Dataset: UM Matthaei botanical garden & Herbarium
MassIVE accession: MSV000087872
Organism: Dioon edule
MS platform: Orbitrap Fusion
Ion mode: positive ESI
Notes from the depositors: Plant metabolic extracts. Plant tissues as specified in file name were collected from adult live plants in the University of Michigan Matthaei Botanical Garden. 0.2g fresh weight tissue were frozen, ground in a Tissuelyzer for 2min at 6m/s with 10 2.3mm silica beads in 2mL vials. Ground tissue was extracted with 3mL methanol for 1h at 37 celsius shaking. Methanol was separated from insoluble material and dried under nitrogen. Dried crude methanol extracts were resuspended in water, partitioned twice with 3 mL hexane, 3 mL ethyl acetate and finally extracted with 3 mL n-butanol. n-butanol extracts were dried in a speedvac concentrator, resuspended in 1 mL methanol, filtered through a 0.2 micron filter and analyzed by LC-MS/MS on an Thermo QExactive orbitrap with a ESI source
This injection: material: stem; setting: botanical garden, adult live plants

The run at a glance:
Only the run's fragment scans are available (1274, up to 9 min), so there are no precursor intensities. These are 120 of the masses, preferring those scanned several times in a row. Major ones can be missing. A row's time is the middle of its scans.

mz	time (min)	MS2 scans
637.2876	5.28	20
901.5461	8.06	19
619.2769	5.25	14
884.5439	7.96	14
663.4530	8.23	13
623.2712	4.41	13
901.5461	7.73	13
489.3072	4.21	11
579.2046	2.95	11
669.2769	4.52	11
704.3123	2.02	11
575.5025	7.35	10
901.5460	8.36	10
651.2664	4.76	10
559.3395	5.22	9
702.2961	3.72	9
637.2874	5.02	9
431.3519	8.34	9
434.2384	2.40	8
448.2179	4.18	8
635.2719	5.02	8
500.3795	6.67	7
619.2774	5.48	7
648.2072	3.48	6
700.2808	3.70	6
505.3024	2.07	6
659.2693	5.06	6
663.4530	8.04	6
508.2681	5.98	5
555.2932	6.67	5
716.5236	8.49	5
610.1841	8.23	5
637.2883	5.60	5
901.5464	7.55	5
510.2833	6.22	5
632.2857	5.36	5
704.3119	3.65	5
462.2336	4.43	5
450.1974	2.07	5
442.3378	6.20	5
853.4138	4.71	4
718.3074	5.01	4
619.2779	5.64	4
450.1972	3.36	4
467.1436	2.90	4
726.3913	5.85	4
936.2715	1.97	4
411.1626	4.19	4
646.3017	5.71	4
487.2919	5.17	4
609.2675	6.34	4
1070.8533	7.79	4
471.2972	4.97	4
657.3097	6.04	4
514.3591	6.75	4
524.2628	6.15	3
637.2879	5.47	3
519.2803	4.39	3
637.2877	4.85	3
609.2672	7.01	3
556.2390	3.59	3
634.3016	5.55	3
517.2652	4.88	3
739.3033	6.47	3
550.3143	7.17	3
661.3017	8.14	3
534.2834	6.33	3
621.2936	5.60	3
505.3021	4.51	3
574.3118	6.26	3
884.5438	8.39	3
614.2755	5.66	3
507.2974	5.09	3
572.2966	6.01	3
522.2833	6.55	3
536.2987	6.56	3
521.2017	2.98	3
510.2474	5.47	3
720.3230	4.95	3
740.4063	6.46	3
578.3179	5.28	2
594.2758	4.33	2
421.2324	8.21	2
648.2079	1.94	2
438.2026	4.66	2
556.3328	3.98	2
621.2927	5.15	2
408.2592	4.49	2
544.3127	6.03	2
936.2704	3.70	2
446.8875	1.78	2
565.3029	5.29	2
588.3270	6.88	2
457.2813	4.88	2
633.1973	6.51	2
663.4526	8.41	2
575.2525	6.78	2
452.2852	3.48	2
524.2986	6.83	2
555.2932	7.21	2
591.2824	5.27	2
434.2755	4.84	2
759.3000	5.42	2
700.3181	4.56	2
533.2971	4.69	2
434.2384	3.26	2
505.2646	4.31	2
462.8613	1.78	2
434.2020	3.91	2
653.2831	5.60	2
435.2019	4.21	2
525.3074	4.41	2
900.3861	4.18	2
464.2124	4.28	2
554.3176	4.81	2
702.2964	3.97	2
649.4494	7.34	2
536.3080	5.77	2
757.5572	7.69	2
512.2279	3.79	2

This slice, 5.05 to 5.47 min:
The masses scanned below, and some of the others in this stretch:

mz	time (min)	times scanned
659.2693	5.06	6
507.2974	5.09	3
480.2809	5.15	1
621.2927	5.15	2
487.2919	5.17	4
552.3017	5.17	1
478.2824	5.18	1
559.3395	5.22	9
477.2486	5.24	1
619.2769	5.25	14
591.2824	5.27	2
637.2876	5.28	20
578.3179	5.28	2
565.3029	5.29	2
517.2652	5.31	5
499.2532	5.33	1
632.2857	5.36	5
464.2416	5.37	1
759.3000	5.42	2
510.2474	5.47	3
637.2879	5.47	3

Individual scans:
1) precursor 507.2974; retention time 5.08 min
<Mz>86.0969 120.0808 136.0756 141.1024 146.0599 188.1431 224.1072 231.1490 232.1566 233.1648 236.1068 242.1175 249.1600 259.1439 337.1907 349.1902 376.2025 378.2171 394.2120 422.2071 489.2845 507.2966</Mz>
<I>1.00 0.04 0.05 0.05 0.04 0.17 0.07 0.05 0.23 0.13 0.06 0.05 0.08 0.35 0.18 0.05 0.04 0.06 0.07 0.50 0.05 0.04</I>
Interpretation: Likely formula C29H38N4O4 ([M+H]+, ion C29H39N4O4+).
Peak assignments:
  507.2966 precursor
  422.2071 C24H28N3O4+ (loss of C5H11N)
  394.2120 C23H28N3O3+ (loss of C6H11NO)
  378.2171 C23H28N3O2+ (loss of C6H11NO2)
  376.2025 C23H26N3O2+ (loss of C6H13NO2)
  349.1902 C22H25N2O2+ (loss of C7H14N2O2)
  337.1907 C21H25N2O2+ (loss of C8H14N2O2)
  259.1439 C15H19N2O2+
  249.1600 C14H21N2O2+
  242.1175 C15H16NO2+
  236.1068 C16H14NO+
  233.1648 C14H21N2O+
  232.1566 C14H20N2O+•
  231.1490 C14H19N2O+
  224.1072 C15H14NO+
  188.1431 C13H18N+
  146.0599 C9H8NO+
  141.1024 C7H13N2O+
  136.0756 C8H10NO+
  120.0808 C8H10N+
  86.0969 C5H12N+

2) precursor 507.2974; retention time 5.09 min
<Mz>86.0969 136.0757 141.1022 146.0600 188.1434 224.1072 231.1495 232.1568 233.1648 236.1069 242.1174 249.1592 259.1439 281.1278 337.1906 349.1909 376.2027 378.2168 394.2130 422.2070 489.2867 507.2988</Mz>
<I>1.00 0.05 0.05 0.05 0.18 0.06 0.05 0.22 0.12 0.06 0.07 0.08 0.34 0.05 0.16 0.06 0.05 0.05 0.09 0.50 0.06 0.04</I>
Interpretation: Likely formula C29H38N4O4 ([M+H]+, ion C29H39N4O4+).
Peak assignments:
  507.2988 precursor
  489.2867 C29H37N4O3+ (loss of H2O)
  422.2070 C24H28N3O4+ (loss of C5H11N)
  394.2130 C23H28N3O3+ (loss of C6H11NO)
  378.2168 C23H28N3O2+ (loss of C6H11NO2)
  376.2027 C23H26N3O2+ (loss of C6H13NO2)
  349.1909 C22H25N2O2+ (loss of C7H14N2O2)
  337.1906 C21H25N2O2+ (loss of C8H14N2O2)
  281.1278 C17H17N2O2+
  259.1439 C15H19N2O2+
  249.1592 C14H21N2O2+
  242.1174 C15H16NO2+
  236.1069 C16H14NO+
  233.1648 C14H21N2O+
  232.1568 C14H20N2O+•
  231.1495 C14H19N2O+
  224.1072 C15H14NO+
  188.1434 C13H18N+
  146.0600 C9H8NO+
  141.1022 C7H13N2O+
  136.0757 C8H10NO+
  86.0969 C5H12N+

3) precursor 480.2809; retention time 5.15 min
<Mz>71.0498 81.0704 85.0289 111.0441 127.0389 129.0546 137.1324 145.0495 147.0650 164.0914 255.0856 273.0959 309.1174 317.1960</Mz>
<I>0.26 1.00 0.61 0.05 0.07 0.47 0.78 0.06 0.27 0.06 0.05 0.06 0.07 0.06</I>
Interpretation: Level 3: related to the [M+NH4]+ ion of Linalyl beta-vicianoside, C=CC(C)(CCC=C(C)C)OC1OC(COC2OCC(O)C(O)C2O)C(O)C(O)C1O, with +CH2 (+14.0157 Da). Formula C22H38O10, [M+NH4]+. Most simply one more CH2 (methylated form or homolog), position undetermined. The link is tentative.
Peak assignments:
  317.1960 C16H29O6+ (loss of C6H13NO4)
  309.1174 C12H21O9+ (loss of C10H21NO)
  255.0856 C12H15O6+
  164.0914 C6H14NO4+
  147.0650 C6H11O4+
  145.0495 C6H9O4+
  137.1324 C10H17+
  129.0546 C6H9O3+
  127.0389 C6H7O3+
  111.0441 C6H7O2+
  85.0289 C4H5O2+
  81.0704 C6H9+
  71.0498 C4H7O+

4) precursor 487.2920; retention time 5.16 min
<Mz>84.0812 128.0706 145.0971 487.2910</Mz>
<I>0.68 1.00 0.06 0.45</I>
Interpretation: Fragments with one fitting formula: 145.0971 C6H13N2O2+, 128.0706 C6H10NO2+, 84.0812 C5H10N+. Commonly read as 84.0812 (lysine or pipecolate immonium), though other structures fit. Ranked ion formulas (unconfirmed): C26H39N4O5+ 0.13.

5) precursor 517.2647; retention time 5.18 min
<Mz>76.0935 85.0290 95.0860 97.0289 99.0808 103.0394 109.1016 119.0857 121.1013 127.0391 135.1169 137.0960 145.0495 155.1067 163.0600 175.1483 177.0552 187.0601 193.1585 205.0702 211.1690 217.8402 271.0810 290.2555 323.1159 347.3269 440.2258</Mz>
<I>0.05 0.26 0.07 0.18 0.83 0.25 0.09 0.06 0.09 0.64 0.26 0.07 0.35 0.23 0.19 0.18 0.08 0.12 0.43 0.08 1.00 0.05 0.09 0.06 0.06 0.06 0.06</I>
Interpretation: Ion formula C25H41O11+; adduct and structure open.
Peak assignments:
  271.0810 C12H15O7+
  211.1690 C13H23O2+
  205.0702 C8H13O6+
  193.1585 C13H21O+
  187.0601 C8H11O5+
  177.0552 C10H9O3+
  175.1483 C13H19+
  163.0600 C6H11O5+
  155.1067 C9H15O2+
  145.0495 C6H9O4+
  137.0960 C9H13O+
  135.1169 C10H15+
  127.0391 C6H7O3+
  121.1013 C9H13+
  119.0857 C9H11+
  109.1016 C8H13+
  103.0394 C4H7O3+
  99.0808 C6H11O+
  97.0289 C5H5O2+
  95.0860 C7H11+
  85.0290 C4H5O2+

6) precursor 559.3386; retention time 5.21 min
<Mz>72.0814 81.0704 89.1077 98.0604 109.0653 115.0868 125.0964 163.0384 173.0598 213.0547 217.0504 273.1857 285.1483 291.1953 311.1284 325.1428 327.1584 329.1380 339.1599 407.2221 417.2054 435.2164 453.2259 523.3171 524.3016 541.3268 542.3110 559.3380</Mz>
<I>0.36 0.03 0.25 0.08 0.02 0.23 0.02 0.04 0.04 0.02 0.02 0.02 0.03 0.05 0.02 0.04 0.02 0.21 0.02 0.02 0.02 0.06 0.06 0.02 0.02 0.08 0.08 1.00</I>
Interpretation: Best ion formula, uncertain: C31H47N2O7+.
Peak assignments:
  559.3380 precursor
  542.3110 C31H44NO7+ (loss of NH3)
  541.3268 C31H45N2O6+ (loss of H2O)
  524.3016 C31H42NO6+ (loss of H2O + NH3)
  523.3171 C31H43N2O5+ (loss of 2 H2O)
  339.1599 C21H23O4+
  329.1380 C19H21O5+
  327.1584 C20H23O4+
  325.1428 C20H21O4+
  311.1284 C19H19O4+
  291.1953 C18H27O3+
  285.1483 C18H21O3+
  273.1857 C18H25O2+
  217.0504 C12H9O4+
  213.0547 C13H9O3+
  173.0598 C11H9O2+
  163.0384 C9H7O3+
  125.0964 C8H13O+
  115.0868 C5H11N2O+
  109.0653 C7H9O+
  98.0604 C5H8NO+
  89.1077 C4H13N2+
  81.0704 C6H9+
  72.0814 C4H10N+

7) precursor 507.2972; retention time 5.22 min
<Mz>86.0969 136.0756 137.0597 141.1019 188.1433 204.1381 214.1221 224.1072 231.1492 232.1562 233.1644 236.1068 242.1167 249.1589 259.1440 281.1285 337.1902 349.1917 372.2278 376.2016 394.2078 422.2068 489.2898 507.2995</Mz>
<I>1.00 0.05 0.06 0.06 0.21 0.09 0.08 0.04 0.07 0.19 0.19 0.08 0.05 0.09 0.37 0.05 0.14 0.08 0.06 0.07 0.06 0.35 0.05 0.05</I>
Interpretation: Likely formula C29H38N4O4 ([M+H]+, ion C29H39N4O4+).
Peak assignments:
  507.2995 precursor
  422.2068 C24H28N3O4+ (loss of C5H11N)
  376.2016 C23H26N3O2+ (loss of C6H13NO2)
  372.2278 C21H30N3O3+ (loss of C8H9NO)
  349.1917 C22H25N2O2+ (loss of C7H14N2O2)
  337.1902 C21H25N2O2+ (loss of C8H14N2O2)
  281.1285 C17H17N2O2+
  259.1440 C15H19N2O2+
  249.1589 C14H21N2O2+
  236.1068 C16H14NO+
  233.1644 C14H21N2O+
  232.1562 C14H20N2O+•
  231.1492 C14H19N2O+
  224.1072 C15H14NO+
  214.1221 C14H16NO+
  204.1381 C13H18NO+
  188.1433 C13H18N+
  141.1019 C7H13N2O+
  137.0597 C8H9O2+
  136.0756 C8H10NO+
  86.0969 C5H12N+

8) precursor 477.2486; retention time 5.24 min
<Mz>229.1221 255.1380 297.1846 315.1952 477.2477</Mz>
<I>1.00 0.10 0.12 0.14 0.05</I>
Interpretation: Best ion formula, uncertain: C26H37O8+.
Peak assignments:
  477.2477 precursor
  315.1952 C20H27O3+ (loss of C6H10O5)
  297.1846 C20H25O2+ (loss of C6H12O6)
  255.1380 C17H19O2+
  229.1221 C15H17O2+

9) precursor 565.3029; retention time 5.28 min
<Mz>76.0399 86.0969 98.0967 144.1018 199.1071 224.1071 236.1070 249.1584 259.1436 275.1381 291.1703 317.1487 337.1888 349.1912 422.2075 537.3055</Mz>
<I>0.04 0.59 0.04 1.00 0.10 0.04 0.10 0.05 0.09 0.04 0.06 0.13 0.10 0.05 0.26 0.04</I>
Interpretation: Fragments with one fitting formula: 144.1018 C7H14NO2+, 86.0969 C5H12N+. Commonly read as 86.0969 (leucine or isoleucine immonium), though other structures fit.

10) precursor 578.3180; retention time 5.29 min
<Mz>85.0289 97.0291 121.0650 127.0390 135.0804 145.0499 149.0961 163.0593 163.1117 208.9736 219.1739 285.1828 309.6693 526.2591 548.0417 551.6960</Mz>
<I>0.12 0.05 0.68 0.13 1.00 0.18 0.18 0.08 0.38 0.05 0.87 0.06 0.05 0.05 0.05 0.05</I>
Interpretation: Best ion formula, uncertain: C27H48NO12+. This scan alone may not settle the call.
Peak assignments:
  219.1739 C15H23O+
  163.1117 C11H15O+
  163.0593 C6H11O5+
  149.0961 C10H13O+
  145.0499 C6H9O4+
  135.0804 C9H11O+
  127.0390 C6H7O3+
  121.0650 C8H9O+
  97.0291 C5H5O2+
  85.0289 C4H5O2+

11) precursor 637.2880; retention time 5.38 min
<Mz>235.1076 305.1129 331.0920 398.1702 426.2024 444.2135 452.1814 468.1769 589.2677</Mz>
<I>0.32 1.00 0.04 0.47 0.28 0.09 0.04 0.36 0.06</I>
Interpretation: Best ion formula, uncertain: C33H41N4O9+. This scan alone may not settle the call.
Peak assignments:
  589.2677 C32H37N4O7+ (loss of CH4O2)
  468.1769 C24H26N3O7+ (loss of C9H15NO2)
  452.1814 C24H26N3O6+ (loss of C9H15NO3)
  444.2135 C23H30N3O6+ (loss of C10H11NO3)
  426.2024 C23H28N3O5+
  398.1702 C21H24N3O5+
  331.0920 C16H15N2O6+
  305.1129 C15H17N2O5+
  235.1076 C12H15N2O3+

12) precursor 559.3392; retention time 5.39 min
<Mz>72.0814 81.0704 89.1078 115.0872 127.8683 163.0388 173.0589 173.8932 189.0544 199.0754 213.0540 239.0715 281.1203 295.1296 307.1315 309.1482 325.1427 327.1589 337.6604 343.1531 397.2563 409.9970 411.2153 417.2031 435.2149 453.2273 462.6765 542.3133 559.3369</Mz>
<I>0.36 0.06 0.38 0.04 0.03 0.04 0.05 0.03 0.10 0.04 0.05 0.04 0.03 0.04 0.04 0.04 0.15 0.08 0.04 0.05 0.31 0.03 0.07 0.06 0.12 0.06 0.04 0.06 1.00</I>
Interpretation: Precursor loses NH3 to 542.3133. Fragments with one fitting formula: 89.1078 C4H13N2+, 81.0704 C6H9+.

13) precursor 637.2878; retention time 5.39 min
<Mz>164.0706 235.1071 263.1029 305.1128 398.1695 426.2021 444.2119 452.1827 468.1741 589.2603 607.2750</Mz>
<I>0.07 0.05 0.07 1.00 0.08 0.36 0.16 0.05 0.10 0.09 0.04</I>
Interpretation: Best ion formula, uncertain: C33H41N4O9+. This scan alone may not settle the call.
Peak assignments:
  607.2750 C32H39N4O8+ (loss of CH2O)
  452.1827 C24H26N3O6+ (loss of C9H15NO3)
  444.2119 C23H30N3O6+ (loss of C10H11NO3)
  426.2021 C23H28N3O5+
  305.1128 C15H17N2O5+
  263.1029 C13H15N2O4+
  235.1071 C12H15N2O3+
  164.0706 C9H10NO2+

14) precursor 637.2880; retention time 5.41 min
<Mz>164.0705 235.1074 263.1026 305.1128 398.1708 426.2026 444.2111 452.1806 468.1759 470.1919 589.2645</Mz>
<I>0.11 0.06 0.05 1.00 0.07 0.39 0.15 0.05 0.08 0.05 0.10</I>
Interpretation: Best ion formula, uncertain: C33H41N4O9+. This scan alone may not settle the call.
Peak assignments:
  589.2645 C32H37N4O7+ (loss of CH4O2)
  470.1919 C24H28N3O7+ (loss of C9H13NO2)
  468.1759 C24H26N3O7+ (loss of C9H15NO2)
  452.1806 C24H26N3O6+ (loss of C9H15NO3)
  444.2111 C20H32N2O9+•
  426.2026 C23H28N3O5+
  398.1708 C21H24N3O5+
  305.1128 C15H17N2O5+
  263.1026 C13H15N2O4+
  235.1074 C12H15N2O3+
  164.0705 C9H10NO2+

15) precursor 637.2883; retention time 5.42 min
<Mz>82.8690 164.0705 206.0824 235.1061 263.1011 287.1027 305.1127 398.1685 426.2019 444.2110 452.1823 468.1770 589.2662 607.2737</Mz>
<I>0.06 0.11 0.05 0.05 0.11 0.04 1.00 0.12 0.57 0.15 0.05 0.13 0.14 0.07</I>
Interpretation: Best ion formula, uncertain: C33H41N4O9+. This scan alone may not settle the call.
Peak assignments:
  589.2662 C32H37N4O7+ (loss of CH4O2)
  468.1770 C24H26N3O7+ (loss of C9H15NO2)
  452.1823 C24H26N3O6+ (loss of C9H15NO3)
  444.2110 C20H32N2O9+•
  426.2019 C23H28N3O5+
  398.1685 C18H26N2O8+•
  305.1127 C15H17N2O5+
  287.1027 C15H15N2O4+
  164.0705 C9H10NO2+

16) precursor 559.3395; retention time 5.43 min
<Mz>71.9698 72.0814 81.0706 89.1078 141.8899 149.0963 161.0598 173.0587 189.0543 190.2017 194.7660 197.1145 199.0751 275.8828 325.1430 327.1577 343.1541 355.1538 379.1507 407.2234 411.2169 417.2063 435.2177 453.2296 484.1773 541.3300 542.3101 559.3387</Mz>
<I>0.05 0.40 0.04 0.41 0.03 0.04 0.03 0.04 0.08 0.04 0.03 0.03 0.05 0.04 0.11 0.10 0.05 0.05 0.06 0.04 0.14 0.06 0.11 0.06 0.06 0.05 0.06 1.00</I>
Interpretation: Precursor loses H2O to 541.3300. Fragments with one fitting formula: 149.0963 C10H13O+, 89.1078 C4H13N2+.

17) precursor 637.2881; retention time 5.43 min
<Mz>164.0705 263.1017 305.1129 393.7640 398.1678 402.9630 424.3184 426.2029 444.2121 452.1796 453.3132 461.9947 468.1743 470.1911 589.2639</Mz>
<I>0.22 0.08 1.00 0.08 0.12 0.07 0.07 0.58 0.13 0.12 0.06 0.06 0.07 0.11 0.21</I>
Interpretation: Likely formula C33H40N4O9 ([M+H]+, ion C33H41N4O9+). This scan alone may not settle the call.
Peak assignments:
  470.1911 C24H28N3O7+ (loss of C9H13NO2)
  452.1796 C21H28N2O9+•
  444.2121 C23H30N3O6+ (loss of C10H11NO3)
  426.2029 C23H28N3O5+
  305.1129 C15H17N2O5+
  164.0705 C9H10NO2+

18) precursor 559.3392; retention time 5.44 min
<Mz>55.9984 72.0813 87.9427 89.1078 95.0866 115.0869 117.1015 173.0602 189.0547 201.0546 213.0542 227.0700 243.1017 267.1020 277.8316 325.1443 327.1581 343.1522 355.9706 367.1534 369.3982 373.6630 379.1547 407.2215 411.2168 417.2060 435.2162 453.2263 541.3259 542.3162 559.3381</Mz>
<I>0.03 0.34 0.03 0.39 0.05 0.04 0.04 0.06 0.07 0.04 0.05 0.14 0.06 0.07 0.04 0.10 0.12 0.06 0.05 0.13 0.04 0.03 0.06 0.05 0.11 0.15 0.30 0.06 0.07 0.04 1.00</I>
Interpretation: Fragments with one fitting formula: 115.0869 C5H11N2O+, 89.1078 C4H13N2+.

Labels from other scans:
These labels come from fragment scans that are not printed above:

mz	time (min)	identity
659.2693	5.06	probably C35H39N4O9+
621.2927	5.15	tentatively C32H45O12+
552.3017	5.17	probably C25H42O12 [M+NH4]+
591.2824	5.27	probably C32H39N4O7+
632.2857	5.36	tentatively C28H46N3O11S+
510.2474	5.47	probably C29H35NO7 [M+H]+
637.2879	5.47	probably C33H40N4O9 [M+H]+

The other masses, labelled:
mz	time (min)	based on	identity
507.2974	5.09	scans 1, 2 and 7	probably C29H38N4O4 [M+H]+
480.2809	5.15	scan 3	probably C22H38O10 [M+NH4]+
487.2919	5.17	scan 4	not assigned
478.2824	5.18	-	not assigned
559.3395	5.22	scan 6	tentatively C31H47N2O7+
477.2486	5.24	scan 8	tentatively C26H37O8+
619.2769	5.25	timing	probably [M+H-H2O]+ of the molecule that gives 637.2876 (C33H40N4O9)
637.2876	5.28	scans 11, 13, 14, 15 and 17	probably C33H40N4O9 [M+H]+
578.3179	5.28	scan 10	tentatively C27H48NO12+
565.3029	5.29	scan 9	not assigned
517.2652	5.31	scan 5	C25H41O11+
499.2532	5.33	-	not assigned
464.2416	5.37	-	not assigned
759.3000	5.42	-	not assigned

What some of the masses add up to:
- At 5.28 min, 2 masses probably come from one molecule, C33H40N4O9: 637.2876 [M+H]+ and 619.2769 [M+H-H2O]+.